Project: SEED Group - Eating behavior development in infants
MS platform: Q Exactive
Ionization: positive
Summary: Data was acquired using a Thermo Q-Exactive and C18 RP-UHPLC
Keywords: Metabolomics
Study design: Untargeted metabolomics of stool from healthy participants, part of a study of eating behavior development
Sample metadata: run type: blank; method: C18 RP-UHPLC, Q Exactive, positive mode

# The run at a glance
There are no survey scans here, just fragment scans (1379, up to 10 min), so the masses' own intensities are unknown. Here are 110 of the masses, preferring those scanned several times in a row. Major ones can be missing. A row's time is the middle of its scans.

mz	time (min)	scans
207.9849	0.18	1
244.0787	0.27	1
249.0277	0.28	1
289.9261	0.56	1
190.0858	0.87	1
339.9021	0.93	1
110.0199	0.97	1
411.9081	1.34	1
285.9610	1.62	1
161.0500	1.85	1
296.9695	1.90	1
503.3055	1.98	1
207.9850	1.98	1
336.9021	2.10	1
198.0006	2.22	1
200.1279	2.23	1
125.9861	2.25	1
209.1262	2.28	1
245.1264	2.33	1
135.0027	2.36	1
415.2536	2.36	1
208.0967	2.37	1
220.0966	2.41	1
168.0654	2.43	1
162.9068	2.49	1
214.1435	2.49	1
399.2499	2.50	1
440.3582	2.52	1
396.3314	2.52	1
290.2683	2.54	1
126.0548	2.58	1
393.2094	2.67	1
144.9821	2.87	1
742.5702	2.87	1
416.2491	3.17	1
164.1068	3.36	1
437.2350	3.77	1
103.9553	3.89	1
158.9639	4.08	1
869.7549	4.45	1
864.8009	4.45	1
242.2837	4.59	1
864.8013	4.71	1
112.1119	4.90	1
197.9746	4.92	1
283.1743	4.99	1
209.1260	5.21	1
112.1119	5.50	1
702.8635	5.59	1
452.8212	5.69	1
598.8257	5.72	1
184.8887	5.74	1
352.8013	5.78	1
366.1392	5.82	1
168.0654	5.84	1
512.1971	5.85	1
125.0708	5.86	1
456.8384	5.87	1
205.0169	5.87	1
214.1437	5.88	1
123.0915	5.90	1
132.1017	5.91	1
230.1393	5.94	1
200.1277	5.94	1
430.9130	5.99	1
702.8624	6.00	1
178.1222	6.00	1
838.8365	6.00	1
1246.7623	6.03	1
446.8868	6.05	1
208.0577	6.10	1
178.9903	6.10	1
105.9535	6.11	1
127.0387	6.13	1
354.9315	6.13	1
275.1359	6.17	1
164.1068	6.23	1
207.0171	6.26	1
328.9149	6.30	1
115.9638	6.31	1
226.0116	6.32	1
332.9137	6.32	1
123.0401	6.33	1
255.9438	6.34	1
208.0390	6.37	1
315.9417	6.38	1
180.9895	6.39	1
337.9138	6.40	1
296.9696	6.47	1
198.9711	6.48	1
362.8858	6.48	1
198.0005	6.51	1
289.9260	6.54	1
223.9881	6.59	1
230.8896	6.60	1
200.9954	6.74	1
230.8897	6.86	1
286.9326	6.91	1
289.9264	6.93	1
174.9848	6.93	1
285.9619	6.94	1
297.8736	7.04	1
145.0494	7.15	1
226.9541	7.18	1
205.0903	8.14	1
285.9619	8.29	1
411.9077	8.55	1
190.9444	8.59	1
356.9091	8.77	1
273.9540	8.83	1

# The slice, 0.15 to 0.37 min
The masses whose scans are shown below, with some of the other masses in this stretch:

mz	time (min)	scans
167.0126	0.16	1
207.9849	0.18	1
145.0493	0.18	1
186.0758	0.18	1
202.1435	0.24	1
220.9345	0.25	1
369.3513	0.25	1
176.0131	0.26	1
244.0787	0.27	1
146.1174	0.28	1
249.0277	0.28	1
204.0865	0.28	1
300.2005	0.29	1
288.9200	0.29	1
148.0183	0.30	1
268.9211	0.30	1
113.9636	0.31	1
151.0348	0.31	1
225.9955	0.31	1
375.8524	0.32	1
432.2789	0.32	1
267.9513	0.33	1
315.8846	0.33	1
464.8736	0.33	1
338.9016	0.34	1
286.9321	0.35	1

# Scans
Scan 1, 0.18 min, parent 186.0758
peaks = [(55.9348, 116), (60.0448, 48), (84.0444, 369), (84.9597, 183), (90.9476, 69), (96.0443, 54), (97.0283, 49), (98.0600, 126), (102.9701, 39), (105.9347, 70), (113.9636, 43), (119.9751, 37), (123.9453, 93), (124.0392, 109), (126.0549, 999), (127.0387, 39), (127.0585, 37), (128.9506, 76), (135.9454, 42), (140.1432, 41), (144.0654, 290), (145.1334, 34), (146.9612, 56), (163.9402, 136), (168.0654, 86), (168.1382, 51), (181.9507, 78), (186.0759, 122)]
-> Composition C8H12NO4+; not identified further. (p = 1.00).
Ranked candidates for C8H13NO5 [M+H-H2O]+:
  CC(=O)NC1C2OCC(O2)C(O)C1O 17%
  not listed 83%
Peaks:
  60.0448 = C2H6NO+
  84.0444 = C4H6NO+
  96.0443 = C5H6NO+ loss of C3H6O3
  97.0283 = C5H5O2+ loss of C3H7NO2
  98.0600 = C5H8NO+ loss of C3H4O3
  124.0392 = C6H6NO2+ loss of C2H6O2
  126.0549 = C6H8NO2+ loss of C2H4O2
  144.0654 = C6H10NO3+ loss of C2H2O
  168.0654 = C8H10NO3+ loss of H2O
  186.0759 = C8H12NO4+ precursor

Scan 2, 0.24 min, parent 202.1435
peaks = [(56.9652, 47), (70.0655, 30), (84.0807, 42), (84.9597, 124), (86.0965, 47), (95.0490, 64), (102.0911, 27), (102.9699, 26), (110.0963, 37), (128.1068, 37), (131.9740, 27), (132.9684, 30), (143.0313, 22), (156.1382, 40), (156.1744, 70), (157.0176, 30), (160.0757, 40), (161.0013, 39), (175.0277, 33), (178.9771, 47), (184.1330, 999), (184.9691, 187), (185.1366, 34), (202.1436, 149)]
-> Best ion formula, uncertain: C10H20NO3+. (p = 0.88).
Peaks:
  84.0807 = C5H10N+
  86.0965 = C5H12N+
  95.0490 = C6H7O+
  184.1330 = C10H18NO2+ loss of H2O
  202.1436 = C10H20NO3+ precursor

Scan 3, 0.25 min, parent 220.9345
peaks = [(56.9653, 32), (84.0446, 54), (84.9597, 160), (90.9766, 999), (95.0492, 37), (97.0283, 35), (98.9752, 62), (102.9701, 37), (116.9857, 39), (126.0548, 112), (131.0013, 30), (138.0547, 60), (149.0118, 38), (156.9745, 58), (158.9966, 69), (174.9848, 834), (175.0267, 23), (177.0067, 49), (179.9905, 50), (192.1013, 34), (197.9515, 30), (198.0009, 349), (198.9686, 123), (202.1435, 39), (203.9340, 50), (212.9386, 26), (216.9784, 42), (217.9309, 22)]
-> Likely inorganic or metal-containing ion. (p = 0.80)

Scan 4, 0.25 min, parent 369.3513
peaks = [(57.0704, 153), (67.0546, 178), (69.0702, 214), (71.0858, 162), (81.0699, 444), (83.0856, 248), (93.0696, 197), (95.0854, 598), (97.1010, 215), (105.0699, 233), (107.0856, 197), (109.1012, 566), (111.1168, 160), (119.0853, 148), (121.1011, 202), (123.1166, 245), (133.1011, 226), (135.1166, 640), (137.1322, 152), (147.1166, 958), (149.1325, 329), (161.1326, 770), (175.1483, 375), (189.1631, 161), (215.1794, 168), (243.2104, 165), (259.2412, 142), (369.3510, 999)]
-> Composition C27H45+; not identified further. (p = 1.00). Likely class: Steroids and steroid derivatives.
Peaks:
  57.0704 = C4H9+
  67.0546 = C5H7+
  69.0702 = C5H9+
  71.0858 = C5H11+
  81.0699 = C6H9+
  83.0856 = C6H11+
  93.0696 = C7H9+
  95.0854 = C7H11+
  97.1010 = C7H13+
  105.0699 = C8H9+
  107.0856 = C8H11+
  109.1012 = C8H13+
  111.1168 = C8H15+
  119.0853 = C9H11+
  121.1011 = C9H13+
  123.1166 = C9H15+
  133.1011 = C10H13+
  135.1166 = C10H15+
  137.1322 = C10H17+
  147.1166 = C11H15+
  149.1325 = C11H17+
  161.1326 = C12H17+
  175.1483 = C13H19+
  189.1631 = C14H21+
  215.1794 = C16H23+
  243.2104 = C18H27+
  259.2412 = C19H31+
  369.3510 = C27H45+ precursor

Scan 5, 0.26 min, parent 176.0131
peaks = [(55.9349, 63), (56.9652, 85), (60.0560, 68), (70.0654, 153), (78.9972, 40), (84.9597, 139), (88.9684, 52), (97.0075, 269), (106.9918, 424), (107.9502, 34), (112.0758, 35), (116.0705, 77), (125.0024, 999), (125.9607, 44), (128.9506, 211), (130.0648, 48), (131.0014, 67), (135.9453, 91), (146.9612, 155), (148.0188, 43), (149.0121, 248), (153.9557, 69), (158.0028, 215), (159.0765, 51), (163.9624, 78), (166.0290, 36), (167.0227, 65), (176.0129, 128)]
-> Probably not a sample metabolite as such: calcium adduct ion, CaC6H6N3O+. (p = 0.83)

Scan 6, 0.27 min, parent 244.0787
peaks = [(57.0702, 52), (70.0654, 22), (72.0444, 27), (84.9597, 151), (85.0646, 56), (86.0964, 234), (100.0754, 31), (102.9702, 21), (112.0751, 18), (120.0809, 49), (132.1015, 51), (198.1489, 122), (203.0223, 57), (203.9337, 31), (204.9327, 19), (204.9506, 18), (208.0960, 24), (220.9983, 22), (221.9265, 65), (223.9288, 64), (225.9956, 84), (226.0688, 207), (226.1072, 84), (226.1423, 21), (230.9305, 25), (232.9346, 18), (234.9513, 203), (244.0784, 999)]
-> Composition C8H15NNaO6+; not identified further. This scan alone may not settle the call.

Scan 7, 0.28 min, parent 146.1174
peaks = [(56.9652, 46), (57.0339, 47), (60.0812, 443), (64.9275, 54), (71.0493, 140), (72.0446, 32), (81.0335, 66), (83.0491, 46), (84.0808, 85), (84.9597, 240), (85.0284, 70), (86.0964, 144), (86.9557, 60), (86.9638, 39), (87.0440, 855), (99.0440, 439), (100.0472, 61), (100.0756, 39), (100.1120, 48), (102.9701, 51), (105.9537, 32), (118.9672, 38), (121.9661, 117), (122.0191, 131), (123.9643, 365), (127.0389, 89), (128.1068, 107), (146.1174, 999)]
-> Composition C7H16NO2+; not identified further. (p = 1.00).
Peaks:
  57.0339 = C3H5O+ loss of C4H11NO
  60.0812 = C3H10N+ loss of C4H6O2
  71.0493 = C4H7O+ loss of C3H9NO
  83.0491 = C5H7O+
  84.0808 = C5H10N+ loss of C2H6O2
  86.0964 = C5H12N+ loss of C2H4O2
  87.0440 = C4H7O2+ loss of C3H9N
  100.0756 = C5H10NO+ loss of C2H6O
  100.1120 = C6H14N+ loss of CH2O2
  128.1068 = C7H14NO+ loss of H2O
  146.1174 = C7H16NO2+ precursor

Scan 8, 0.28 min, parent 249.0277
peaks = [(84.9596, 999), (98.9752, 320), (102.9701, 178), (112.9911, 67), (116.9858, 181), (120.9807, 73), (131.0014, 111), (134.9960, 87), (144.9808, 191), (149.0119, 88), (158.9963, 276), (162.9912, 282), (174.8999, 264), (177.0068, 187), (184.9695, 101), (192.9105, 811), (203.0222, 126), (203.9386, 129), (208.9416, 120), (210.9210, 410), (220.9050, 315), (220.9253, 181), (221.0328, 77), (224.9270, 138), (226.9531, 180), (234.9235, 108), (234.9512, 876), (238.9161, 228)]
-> Likely inorganic or metal-containing ion. (p = 0.80)

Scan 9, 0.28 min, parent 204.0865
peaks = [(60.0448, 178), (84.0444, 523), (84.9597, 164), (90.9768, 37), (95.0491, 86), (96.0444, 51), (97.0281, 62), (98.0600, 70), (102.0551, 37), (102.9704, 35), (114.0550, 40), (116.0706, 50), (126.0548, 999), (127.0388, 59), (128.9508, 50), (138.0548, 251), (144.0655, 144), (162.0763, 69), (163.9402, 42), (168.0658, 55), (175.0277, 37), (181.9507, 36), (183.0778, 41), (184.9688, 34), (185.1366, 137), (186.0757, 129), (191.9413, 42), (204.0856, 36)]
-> Composition C8H14NO5+; not identified further. (p = 1.00).
Peaks:
  60.0448 = C2H6NO+
  84.0444 = C4H6NO+
  95.0491 = C6H7O+
  96.0444 = C5H6NO+
  97.0281 = C5H5O2+
  98.0600 = C5H8NO+
  114.0550 = C5H8NO2+ loss of C3H6O3
  116.0706 = C5H10NO2+ loss of C3H4O3
  126.0548 = C6H8NO2+ loss of C2H6O3
  127.0388 = C6H7O3+ loss of C2H7NO2
  138.0548 = C7H8NO2+
  144.0655 = C6H10NO3+ loss of C2H4O2
  162.0763 = C6H12NO4+ loss of C2H2O
  168.0658 = C8H10NO3+ loss of 2 H2O
  186.0757 = C8H12NO4+ loss of H2O
  204.0856 = C8H14NO5+ precursor

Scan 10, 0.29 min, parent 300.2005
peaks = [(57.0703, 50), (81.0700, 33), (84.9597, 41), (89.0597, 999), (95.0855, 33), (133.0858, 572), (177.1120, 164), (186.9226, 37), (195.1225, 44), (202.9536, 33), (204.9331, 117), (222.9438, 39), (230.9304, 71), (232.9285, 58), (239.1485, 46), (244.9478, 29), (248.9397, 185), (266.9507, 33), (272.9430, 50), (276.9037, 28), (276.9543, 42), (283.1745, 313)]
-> Likely Hexaethylene glycol, OCCOCCOCCOCCOCCOCCO (C12H26O7, [M+NH4]+). (p = 0.90).
Ranked candidates for C12H26O7 [M+NH4]+:
  Hexaethylene glycol, OCCOCCOCCOCCOCCOCCO 90%
  not listed 10%
Peaks:
  57.0703 = C4H9+
  89.0597 = C4H9O2+ (piece *CCOCCO)
  133.0858 = C6H13O3+ (piece *CCOCCOCCO)
  195.1225 = C8H19O5+ (piece *OCCOCCOCCOCCO)
  239.1485 = C10H23O6+ (piece *OCCOCCOCCOCCOCCO)
  283.1745 = C12H27O7+ loss of NH3

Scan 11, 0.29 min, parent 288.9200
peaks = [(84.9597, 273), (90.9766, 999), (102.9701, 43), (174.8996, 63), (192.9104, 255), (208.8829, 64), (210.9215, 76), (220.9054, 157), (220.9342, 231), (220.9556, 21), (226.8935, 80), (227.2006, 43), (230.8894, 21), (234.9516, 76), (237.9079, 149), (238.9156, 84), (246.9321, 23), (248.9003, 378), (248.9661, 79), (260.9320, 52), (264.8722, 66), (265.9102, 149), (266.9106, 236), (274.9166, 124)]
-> Likely inorganic or metal-containing ion. (p = 0.80)

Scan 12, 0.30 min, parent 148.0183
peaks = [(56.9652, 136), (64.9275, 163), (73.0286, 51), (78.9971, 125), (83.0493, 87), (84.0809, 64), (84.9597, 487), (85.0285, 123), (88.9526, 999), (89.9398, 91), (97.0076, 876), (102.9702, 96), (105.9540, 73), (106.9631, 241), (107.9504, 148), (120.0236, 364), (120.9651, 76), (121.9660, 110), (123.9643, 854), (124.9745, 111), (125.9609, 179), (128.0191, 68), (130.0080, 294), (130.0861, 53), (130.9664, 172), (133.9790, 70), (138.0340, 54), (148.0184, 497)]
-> Neutral losses: H2O to 130.0080, CO to 120.0236. Low-mass fragments fit 85.0285 C4H5O2+, 83.0493 C5H7O+, 73.0286 C3H5O2+. No formula scored well. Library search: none.

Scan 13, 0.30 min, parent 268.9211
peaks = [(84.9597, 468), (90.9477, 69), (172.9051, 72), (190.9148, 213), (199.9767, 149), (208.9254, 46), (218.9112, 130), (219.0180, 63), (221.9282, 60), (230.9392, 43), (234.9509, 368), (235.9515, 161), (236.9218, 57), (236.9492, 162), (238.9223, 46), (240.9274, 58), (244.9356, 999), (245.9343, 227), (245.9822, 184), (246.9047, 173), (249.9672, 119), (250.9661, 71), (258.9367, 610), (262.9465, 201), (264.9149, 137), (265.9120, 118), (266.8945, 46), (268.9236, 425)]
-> Likely inorganic or metal-containing ion. (p = 0.80)

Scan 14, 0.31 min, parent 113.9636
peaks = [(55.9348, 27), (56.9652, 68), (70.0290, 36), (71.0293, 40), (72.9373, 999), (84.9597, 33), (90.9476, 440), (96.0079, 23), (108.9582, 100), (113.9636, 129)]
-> Probably not a sample metabolite as such: iron adduct ion, FeC2H4NO+. (p = 0.97)

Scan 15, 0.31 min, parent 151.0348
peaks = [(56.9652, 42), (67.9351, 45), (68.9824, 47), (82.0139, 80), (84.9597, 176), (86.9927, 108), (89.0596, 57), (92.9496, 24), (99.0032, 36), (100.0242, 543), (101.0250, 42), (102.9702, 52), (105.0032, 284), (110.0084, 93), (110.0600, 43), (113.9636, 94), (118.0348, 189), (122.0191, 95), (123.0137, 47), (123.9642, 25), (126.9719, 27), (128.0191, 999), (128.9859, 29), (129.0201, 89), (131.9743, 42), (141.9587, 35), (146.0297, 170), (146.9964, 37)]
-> Probably not a sample metabolite as such: magnesium adduct ion, MgC5H7N2O2+. This scan alone may not settle the call. (p = 0.76)

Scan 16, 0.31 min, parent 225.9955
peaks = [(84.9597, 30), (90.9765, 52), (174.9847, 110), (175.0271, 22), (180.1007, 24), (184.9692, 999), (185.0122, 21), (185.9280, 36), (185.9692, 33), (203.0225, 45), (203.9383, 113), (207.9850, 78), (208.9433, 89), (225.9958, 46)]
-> Likely inorganic or metal-containing ion. (p = 0.80)

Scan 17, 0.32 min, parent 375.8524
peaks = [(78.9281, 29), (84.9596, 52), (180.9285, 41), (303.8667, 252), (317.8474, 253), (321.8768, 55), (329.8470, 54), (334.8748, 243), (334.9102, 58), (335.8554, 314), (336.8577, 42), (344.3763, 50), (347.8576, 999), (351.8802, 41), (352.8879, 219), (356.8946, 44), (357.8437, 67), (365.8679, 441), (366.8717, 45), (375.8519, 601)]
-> Likely inorganic or metal-containing ion. (p = 0.80)

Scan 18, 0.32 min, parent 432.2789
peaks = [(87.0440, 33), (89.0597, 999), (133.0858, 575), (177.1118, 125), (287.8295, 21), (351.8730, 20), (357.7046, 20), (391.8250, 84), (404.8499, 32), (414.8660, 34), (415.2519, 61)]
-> Likely Nonaethylene glycol, OCCOCCOCCOCCOCCOCCOCCOCCOCCO (C18H38O10, [M+NH4]+). (p = 0.87).
Ranked candidates for C18H38O10 [M+NH4]+:
  Nonaethylene glycol, OCCOCCOCCOCCOCCOCCOCCOCCOCCO 87%
  not listed 13%
Peaks:
  89.0597 = C4H9O2+ (piece *CCOCCO)
  133.0858 = C6H13O3+ (piece *CCOCCOCCO)
  177.1118 = C8H17O4+ (piece *CCOCCOCCOCCO)
  415.2519 = C18H39O10+ loss of NH3

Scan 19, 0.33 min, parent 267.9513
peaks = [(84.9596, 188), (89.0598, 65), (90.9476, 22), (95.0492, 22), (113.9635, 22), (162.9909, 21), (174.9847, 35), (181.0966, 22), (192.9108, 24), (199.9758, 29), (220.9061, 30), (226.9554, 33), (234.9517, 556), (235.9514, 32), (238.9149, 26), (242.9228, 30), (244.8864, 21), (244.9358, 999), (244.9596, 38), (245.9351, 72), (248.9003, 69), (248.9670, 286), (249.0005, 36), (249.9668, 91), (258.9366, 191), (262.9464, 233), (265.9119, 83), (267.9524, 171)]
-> Likely inorganic or metal-containing ion. (p = 0.80)

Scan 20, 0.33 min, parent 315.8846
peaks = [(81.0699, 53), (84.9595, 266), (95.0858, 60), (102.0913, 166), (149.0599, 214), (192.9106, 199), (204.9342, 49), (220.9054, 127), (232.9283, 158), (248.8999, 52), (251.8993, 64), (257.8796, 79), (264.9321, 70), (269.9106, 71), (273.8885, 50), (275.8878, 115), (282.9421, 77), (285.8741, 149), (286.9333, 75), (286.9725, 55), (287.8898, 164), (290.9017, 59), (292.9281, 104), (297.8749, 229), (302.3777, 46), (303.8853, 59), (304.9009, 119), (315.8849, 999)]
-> Likely inorganic or metal-containing ion. (p = 0.80)

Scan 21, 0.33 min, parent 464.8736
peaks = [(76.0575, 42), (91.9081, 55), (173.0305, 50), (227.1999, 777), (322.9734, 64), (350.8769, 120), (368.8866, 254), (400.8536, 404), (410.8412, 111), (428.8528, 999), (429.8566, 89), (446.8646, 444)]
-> Likely inorganic or metal-containing ion. (p = 0.80)

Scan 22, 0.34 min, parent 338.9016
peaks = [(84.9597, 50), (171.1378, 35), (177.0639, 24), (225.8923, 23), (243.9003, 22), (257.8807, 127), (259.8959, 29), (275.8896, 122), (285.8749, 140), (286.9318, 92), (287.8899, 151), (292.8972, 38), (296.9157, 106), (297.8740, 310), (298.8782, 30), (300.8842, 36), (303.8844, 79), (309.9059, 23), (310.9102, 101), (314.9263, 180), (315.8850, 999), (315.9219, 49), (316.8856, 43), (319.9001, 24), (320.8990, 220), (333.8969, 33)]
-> Likely inorganic or metal-containing ion. (p = 0.80)

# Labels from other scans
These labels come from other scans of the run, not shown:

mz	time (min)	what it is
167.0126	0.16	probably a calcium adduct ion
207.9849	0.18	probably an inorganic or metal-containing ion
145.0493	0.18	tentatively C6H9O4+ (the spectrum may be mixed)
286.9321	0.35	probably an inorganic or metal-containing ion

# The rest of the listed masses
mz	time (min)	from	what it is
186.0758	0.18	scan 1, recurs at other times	C8H12NO4+ (perhaps background, or a peak's tail)
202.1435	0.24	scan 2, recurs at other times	tentatively C10H20NO3+ (perhaps background, or a peak's tail)
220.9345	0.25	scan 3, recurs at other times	probably an inorganic or metal-containing ion (perhaps background, or a peak's tail)
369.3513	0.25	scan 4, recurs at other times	C27H45+ (perhaps background, or a peak's tail)
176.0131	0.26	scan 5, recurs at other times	probably a calcium adduct ion (perhaps background, or a peak's tail)
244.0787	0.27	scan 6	probably C8H15NNaO6+
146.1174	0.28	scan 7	C7H16NO2+
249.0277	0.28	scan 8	probably an inorganic or metal-containing ion
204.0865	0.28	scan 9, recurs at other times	C8H14NO5+ (perhaps background, or a peak's tail)
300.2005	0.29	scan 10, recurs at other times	likely Hexaethylene glycol, C12H26O7 [M+NH4]+, usually a lab contaminant (perhaps background, or a peak's tail)
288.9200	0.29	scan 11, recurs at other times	probably an inorganic or metal-containing ion (perhaps background, or a peak's tail)
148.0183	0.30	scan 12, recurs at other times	unknown (perhaps background, or a peak's tail)
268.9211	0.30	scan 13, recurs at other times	probably an inorganic or metal-containing ion (perhaps background, or a peak's tail)
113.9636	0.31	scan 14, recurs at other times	probably an iron adduct ion (perhaps background, or a peak's tail)
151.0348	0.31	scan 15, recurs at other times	probably a magnesium adduct ion (perhaps background, or a peak's tail)
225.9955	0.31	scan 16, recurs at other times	probably an inorganic or metal-containing ion (perhaps background, or a peak's tail)
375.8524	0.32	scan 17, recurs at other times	probably an inorganic or metal-containing ion (perhaps background, or a peak's tail)
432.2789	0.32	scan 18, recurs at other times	likely Nonaethylene glycol, C18H38O10 [M+NH4]+, usually a lab contaminant (perhaps background, or a peak's tail)
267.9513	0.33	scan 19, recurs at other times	probably an inorganic or metal-containing ion (perhaps background, or a peak's tail)
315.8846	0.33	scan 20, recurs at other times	probably an inorganic or metal-containing ion (perhaps background, or a peak's tail)
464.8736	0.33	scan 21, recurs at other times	probably an inorganic or metal-containing ion (perhaps background, or a peak's tail)
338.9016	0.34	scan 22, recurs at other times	probably an inorganic or metal-containing ion (perhaps background, or a peak's tail)